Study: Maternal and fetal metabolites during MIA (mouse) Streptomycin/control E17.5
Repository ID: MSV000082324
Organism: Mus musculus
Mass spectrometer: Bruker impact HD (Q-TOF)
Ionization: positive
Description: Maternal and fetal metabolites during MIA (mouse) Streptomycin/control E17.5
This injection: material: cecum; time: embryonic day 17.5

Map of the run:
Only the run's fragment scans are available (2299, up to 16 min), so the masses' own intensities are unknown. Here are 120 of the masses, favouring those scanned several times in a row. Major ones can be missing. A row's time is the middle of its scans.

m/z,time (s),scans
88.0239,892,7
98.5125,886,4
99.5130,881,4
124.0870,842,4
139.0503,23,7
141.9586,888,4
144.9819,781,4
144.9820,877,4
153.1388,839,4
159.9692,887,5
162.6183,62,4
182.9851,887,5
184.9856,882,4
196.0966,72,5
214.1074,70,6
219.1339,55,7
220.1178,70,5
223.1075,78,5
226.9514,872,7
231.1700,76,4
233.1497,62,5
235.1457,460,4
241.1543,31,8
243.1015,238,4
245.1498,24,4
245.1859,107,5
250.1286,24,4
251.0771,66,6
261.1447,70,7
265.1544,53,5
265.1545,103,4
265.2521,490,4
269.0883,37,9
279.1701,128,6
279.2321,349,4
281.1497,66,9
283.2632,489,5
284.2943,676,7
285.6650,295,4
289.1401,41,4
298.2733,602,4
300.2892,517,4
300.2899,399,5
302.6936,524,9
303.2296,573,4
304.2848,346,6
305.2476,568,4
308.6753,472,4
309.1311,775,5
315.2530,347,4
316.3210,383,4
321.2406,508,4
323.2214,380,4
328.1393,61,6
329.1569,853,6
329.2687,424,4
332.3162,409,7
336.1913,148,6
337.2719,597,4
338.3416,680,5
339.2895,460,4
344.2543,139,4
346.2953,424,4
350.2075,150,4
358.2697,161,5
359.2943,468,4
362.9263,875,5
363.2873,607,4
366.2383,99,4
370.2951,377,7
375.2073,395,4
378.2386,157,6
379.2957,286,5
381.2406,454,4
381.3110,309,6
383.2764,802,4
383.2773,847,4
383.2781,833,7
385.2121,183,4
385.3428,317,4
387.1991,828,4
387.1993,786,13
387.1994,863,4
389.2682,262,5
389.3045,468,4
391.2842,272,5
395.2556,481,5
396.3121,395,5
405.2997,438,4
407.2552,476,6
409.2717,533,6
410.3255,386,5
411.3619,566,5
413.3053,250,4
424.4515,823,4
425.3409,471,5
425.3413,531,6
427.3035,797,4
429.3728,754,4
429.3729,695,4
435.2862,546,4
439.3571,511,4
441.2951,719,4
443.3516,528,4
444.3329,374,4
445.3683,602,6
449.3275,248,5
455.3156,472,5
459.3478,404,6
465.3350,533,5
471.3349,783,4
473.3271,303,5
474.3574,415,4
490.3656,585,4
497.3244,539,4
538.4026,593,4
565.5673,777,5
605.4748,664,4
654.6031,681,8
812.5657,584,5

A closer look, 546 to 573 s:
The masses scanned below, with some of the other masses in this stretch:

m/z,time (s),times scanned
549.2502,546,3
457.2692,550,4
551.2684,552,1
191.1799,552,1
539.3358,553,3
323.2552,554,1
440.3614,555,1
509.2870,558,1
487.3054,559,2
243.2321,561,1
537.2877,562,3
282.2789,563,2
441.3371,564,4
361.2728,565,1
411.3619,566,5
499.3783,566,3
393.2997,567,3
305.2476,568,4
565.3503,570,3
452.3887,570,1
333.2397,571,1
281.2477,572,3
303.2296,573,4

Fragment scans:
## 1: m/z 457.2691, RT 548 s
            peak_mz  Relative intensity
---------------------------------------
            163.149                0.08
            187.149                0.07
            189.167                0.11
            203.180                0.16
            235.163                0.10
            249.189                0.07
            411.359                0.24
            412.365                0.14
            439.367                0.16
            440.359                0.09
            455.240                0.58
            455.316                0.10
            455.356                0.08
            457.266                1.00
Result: By mass alone: 163.149 C12H19+. Formula: undetermined. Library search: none.

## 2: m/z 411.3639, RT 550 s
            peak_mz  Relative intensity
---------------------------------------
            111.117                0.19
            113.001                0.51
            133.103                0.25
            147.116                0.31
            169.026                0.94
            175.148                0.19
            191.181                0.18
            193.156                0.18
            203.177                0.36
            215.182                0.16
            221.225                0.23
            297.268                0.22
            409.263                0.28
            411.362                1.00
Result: By mass alone: 111.117 C8H15+. Formula: undetermined. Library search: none.

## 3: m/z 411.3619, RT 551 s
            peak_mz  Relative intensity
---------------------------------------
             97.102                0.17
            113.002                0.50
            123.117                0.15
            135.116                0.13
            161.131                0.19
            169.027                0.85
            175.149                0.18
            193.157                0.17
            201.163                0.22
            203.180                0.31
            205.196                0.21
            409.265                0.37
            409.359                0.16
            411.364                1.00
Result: By mass alone: 135.116 C10H15+, 123.117 C9H15+, 97.102 C7H13+. Formula: undetermined. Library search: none.

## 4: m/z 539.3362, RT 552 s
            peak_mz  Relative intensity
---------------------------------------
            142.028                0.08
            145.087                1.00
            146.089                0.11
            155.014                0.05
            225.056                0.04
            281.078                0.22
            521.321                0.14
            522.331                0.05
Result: Best ion formula, uncertain: C26H52O9P+.
Annotated peaks:
521.321 C26H50O8P+
281.078 C10H18O7P+
145.087 C7H13O3+

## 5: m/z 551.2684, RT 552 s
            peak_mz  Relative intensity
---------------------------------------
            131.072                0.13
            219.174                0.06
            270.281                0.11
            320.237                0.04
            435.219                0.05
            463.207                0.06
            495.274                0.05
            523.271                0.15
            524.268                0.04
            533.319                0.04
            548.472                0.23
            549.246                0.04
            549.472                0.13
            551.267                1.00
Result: Precursor loses CO to 523.271. Formula: undetermined. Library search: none.

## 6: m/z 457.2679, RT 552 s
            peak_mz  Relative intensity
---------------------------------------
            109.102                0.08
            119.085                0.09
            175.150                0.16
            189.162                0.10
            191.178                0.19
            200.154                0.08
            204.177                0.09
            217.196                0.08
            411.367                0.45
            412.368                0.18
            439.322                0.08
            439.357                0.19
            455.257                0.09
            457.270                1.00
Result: By mass alone: 119.085 C9H11+, 109.102 C8H13+. Formula: undetermined. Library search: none.

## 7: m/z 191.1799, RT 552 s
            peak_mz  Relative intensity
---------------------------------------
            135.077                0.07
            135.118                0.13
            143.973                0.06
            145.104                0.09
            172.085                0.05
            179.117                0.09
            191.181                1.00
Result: Best ion formula, uncertain: C14H23+.

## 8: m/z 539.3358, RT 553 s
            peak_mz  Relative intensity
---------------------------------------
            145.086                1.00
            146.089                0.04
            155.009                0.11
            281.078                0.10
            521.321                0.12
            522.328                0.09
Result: Best ion formula, uncertain: C26H52O9P+.
Annotated peaks:
521.321 C26H50O8P+
281.078 C10H18O7P+
155.009 C3H8O5P+
145.086 C7H13O3+

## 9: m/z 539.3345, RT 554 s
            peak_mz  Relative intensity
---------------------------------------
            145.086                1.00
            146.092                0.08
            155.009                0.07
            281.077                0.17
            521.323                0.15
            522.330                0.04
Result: Best ion formula, uncertain: C26H52O9P+.
Annotated peaks:
521.323 C26H50O8P+
281.077 C10H18O7P+
155.009 C3H8O5P+
145.086 C7H13O3+

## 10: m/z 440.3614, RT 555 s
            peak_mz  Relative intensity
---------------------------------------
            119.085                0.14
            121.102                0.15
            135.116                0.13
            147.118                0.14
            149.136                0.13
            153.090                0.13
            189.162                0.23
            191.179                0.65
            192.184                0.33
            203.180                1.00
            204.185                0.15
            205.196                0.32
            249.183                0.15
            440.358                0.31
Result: By mass alone: 147.118 C11H15+, 121.102 C9H13+. Formula: undetermined. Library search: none.

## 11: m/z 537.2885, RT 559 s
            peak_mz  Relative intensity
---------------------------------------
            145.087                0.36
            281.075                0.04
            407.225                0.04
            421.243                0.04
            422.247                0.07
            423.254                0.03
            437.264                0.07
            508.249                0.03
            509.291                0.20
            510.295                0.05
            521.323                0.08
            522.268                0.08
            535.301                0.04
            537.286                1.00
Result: Ion C33H37N4O3+, likely [M+H]+ of C33H36N4O3; structure open. Likely class: Tetrapyrroles and derivatives.
Annotated peaks:
537.286 precursor
509.291 C32H37N4O2+
423.254 C28H31N4+
407.225 C27H27N4+
145.087 C7H13O3+

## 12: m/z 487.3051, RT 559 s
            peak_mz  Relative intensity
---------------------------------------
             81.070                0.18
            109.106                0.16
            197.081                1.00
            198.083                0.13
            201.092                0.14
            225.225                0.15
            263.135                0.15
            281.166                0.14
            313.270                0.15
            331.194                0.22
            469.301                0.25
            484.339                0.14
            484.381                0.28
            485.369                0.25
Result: Best ion formula, uncertain: C29H43O6+. Some main peaks are unassigned, so the spectrum may be mixed.

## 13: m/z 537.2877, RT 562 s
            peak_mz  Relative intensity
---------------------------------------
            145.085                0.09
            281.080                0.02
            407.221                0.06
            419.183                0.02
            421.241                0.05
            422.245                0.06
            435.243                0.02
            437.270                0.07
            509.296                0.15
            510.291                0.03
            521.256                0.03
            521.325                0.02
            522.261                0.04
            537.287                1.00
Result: Ion C33H37N4O3+, likely [M+H]+ of C33H36N4O3; structure open. Likely class: Tetrapyrroles and derivatives. This scan alone may not settle the call.
Annotated peaks:
537.287 precursor
521.256 C32H33N4O3+
437.270 C29H33N4+
421.241 C28H29N4+
419.183 C27H23N4O+
407.221 C27H27N4+

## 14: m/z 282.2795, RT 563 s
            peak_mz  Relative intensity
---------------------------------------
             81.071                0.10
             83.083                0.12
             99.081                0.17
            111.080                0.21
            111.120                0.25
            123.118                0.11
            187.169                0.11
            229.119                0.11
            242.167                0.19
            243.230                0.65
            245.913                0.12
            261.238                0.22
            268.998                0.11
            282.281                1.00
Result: Best ion formula, uncertain: C18H36NO+. Some main peaks are unassigned, so the spectrum may be mixed.

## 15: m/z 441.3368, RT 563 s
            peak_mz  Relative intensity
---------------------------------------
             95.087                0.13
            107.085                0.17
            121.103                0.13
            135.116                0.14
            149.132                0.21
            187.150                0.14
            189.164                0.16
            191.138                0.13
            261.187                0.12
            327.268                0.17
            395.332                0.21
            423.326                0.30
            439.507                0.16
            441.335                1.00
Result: Composition C29H45O3+; not identified further.

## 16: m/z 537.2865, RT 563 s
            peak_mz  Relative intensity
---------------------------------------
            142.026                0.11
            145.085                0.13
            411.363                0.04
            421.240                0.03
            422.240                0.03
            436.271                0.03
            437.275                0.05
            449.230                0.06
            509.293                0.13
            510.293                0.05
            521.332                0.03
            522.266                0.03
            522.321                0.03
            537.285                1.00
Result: Ion C33H37N4O3+, likely [M+H]+ of C33H36N4O3; structure open. Likely class: Tetrapyrroles and derivatives. This scan alone may not settle the call.
Annotated peaks:
537.285 precursor
509.293 C32H37N4O2+
449.230 C29H29N4O+
421.240 C28H29N4+
145.085 C7H13O3+

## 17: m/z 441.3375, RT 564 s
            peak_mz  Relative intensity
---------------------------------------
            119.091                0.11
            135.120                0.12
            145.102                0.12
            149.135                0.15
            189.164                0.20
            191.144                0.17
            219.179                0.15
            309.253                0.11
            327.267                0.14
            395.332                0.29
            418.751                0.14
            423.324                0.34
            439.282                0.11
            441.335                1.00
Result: Composition C29H45O3+; not identified further.

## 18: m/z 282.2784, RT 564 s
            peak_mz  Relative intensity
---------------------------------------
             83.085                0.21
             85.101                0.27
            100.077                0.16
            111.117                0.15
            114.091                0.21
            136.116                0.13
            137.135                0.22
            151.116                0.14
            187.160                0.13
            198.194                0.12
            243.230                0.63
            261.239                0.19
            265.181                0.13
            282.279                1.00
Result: Best ion formula, uncertain: C18H36NO+. Some main peaks are unassigned, so the spectrum may be mixed.

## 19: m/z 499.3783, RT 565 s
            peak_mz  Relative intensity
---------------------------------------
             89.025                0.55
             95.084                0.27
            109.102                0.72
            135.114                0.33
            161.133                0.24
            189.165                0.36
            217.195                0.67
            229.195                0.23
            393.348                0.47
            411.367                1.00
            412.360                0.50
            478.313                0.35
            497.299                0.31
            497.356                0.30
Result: Best ion formula, uncertain: C32H51O4+. This scan alone may not settle the call. Some main peaks are unassigned, so the spectrum may be mixed.

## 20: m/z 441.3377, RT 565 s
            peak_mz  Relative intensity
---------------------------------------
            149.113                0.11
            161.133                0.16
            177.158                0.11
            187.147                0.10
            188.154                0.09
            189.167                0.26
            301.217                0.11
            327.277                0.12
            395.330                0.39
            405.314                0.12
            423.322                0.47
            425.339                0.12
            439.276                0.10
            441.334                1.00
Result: Composition C29H45O3+; not identified further.

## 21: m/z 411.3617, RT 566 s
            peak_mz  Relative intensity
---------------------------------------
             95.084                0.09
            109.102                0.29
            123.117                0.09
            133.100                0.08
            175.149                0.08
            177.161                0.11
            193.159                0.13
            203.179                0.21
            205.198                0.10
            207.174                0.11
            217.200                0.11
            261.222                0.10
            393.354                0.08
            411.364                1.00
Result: Ion C29H47O+, likely [M+H]+ of C29H46O; structure open.
Annotated peaks:
411.364 precursor
393.354 C29H45+
261.222 C18H29O+
207.174 C14H23O+
203.179 C15H23+
193.159 C13H21O+
175.149 C13H19+
123.117 C9H15+
109.102 C8H13+
Ranked candidates for C29H46O [M+H]+:
CC1(C)CCC2CCC3(C)C(=CCC4C5(C)CCC(=O)C(C)(C)C5CCC43C)C2C1: 14%
CC1CCC2(C)CCC3(C)C(=CCC4C5(C)CCC(=O)C(C)C5CCC43C)C2C1C: 3%
something else: 83%

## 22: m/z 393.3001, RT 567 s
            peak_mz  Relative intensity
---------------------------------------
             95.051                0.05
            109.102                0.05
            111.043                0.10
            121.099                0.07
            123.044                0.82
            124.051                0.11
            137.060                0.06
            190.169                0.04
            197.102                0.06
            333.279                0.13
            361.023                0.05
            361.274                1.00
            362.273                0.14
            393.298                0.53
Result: Ion C24H41O4+, likely [M+H]+ of C24H40O4; structure open.
Annotated peaks:
393.298 precursor
361.274 C23H37O3+
333.279 C22H37O2+
137.060 C8H9O2+
123.044 C7H7O2+
111.043 C6H7O2+
109.102 C8H13+

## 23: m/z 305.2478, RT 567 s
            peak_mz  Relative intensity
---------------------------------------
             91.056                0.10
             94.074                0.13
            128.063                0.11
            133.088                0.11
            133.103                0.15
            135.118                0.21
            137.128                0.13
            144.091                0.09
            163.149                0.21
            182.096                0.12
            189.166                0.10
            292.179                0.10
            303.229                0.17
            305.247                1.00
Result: Composition C20H33O2+; not identified further.

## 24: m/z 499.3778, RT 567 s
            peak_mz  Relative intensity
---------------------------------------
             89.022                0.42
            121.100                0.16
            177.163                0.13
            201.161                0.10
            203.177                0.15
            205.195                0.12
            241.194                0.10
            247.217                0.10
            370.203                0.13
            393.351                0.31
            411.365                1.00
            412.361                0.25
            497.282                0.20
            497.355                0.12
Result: Best ion formula, uncertain: C32H51O4+.
Annotated peaks:
411.365 C29H47O+
393.351 C29H45+
241.194 C18H25+
205.195 C15H25+
177.163 C13H21+
89.022 C3H5O3+

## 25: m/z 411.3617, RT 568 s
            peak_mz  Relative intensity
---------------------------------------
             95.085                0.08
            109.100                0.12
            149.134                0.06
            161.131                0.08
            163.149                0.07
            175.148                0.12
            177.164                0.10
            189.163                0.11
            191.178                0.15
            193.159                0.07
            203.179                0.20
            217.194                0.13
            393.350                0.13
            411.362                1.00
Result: Composition C29H47O+; not identified further. Likely class: Prenol lipids.
Annotated peaks:
411.362 precursor
393.350 C29H45+
217.194 C16H25+
203.179 C15H23+
193.159 C13H21O+
191.178 C14H23+
189.163 C14H21+
177.164 C13H21+
175.148 C13H19+
163.149 C12H19+
161.131 C12H17+
149.134 C11H17+
109.100 C8H13+
95.085 C7H11+

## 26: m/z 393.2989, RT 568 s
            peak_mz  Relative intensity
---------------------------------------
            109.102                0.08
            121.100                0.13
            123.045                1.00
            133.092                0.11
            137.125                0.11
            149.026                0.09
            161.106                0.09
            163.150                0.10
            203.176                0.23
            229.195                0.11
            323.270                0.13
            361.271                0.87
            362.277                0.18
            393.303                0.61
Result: Best ion formula, uncertain: C24H41O4+. This scan alone may not settle the call.

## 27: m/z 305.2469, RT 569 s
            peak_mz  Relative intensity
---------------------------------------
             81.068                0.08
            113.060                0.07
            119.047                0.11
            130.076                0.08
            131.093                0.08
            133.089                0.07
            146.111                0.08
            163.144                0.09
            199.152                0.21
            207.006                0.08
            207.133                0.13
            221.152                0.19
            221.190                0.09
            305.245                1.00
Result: By mass alone: 113.060 C6H9O2+. Formula: undetermined. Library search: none.

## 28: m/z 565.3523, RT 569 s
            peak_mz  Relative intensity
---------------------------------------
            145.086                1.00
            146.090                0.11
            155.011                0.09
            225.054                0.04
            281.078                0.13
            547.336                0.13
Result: Ion C28H54O9P+, likely [M+H]+ of C28H53O9P; structure open. Likely class: Glycerophospholipids.
Annotated peaks:
547.336 C28H52O8P+
281.078 C10H18O7P+
155.011 C3H8O5P+
145.086 C7H13O3+

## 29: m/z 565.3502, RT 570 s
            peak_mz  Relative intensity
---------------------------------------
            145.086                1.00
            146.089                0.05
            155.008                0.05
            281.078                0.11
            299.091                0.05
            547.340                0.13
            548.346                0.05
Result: Ion C28H54O9P+, likely [M+H]+ of C28H53O9P; structure open. Likely class: Glycerophospholipids.
Annotated peaks:
547.340 C28H52O8P+
281.078 C10H18O7P+
145.086 C7H13O3+

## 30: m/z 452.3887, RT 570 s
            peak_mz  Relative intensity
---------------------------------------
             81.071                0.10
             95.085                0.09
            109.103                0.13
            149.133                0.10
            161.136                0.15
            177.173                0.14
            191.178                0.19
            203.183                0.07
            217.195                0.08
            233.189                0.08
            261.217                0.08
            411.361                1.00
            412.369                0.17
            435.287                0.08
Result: Best ion formula, uncertain: C31H50NO+.
Annotated peaks:
411.361 C29H47O+
233.189 C16H25O+
217.195 C16H25+
149.133 C11H17+
95.085 C7H11+
81.071 C6H9+

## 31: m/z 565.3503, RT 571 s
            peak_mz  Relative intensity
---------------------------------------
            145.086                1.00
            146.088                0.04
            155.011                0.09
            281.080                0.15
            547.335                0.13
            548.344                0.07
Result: Ion C28H54O9P+, likely [M+H]+ of C28H53O9P; structure open. Likely class: Glycerophospholipids.
Annotated peaks:
155.011 C3H8O5P+
145.086 C7H13O3+

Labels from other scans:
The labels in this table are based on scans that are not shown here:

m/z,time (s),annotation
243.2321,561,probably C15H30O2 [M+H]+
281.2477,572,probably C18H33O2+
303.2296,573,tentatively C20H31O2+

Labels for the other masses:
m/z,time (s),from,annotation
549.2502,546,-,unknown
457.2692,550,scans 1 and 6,unknown
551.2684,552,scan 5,unknown
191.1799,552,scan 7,tentatively C14H23+
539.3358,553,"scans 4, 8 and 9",tentatively C26H52O9P+
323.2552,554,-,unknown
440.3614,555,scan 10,unknown
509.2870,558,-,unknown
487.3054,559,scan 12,tentatively C29H43O6+ (the spectrum may be mixed)
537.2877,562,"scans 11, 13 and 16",probably C33H36N4O3 [M+H]+
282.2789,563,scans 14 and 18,tentatively C18H36NO+ (the spectrum may be mixed)
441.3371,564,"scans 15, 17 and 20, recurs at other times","probably C29H45O3+ (perhaps background, or a peak's tail)"
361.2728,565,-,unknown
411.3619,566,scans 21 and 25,probably C29H46O [M+H]+
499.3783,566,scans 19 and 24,tentatively C32H51O4+ (the spectrum may be mixed)
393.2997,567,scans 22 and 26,probably C24H40O4 [M+H]+
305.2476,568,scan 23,probably C20H33O2+
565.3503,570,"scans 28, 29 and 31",probably C28H53O9P [M+H]+
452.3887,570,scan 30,tentatively C31H50NO+
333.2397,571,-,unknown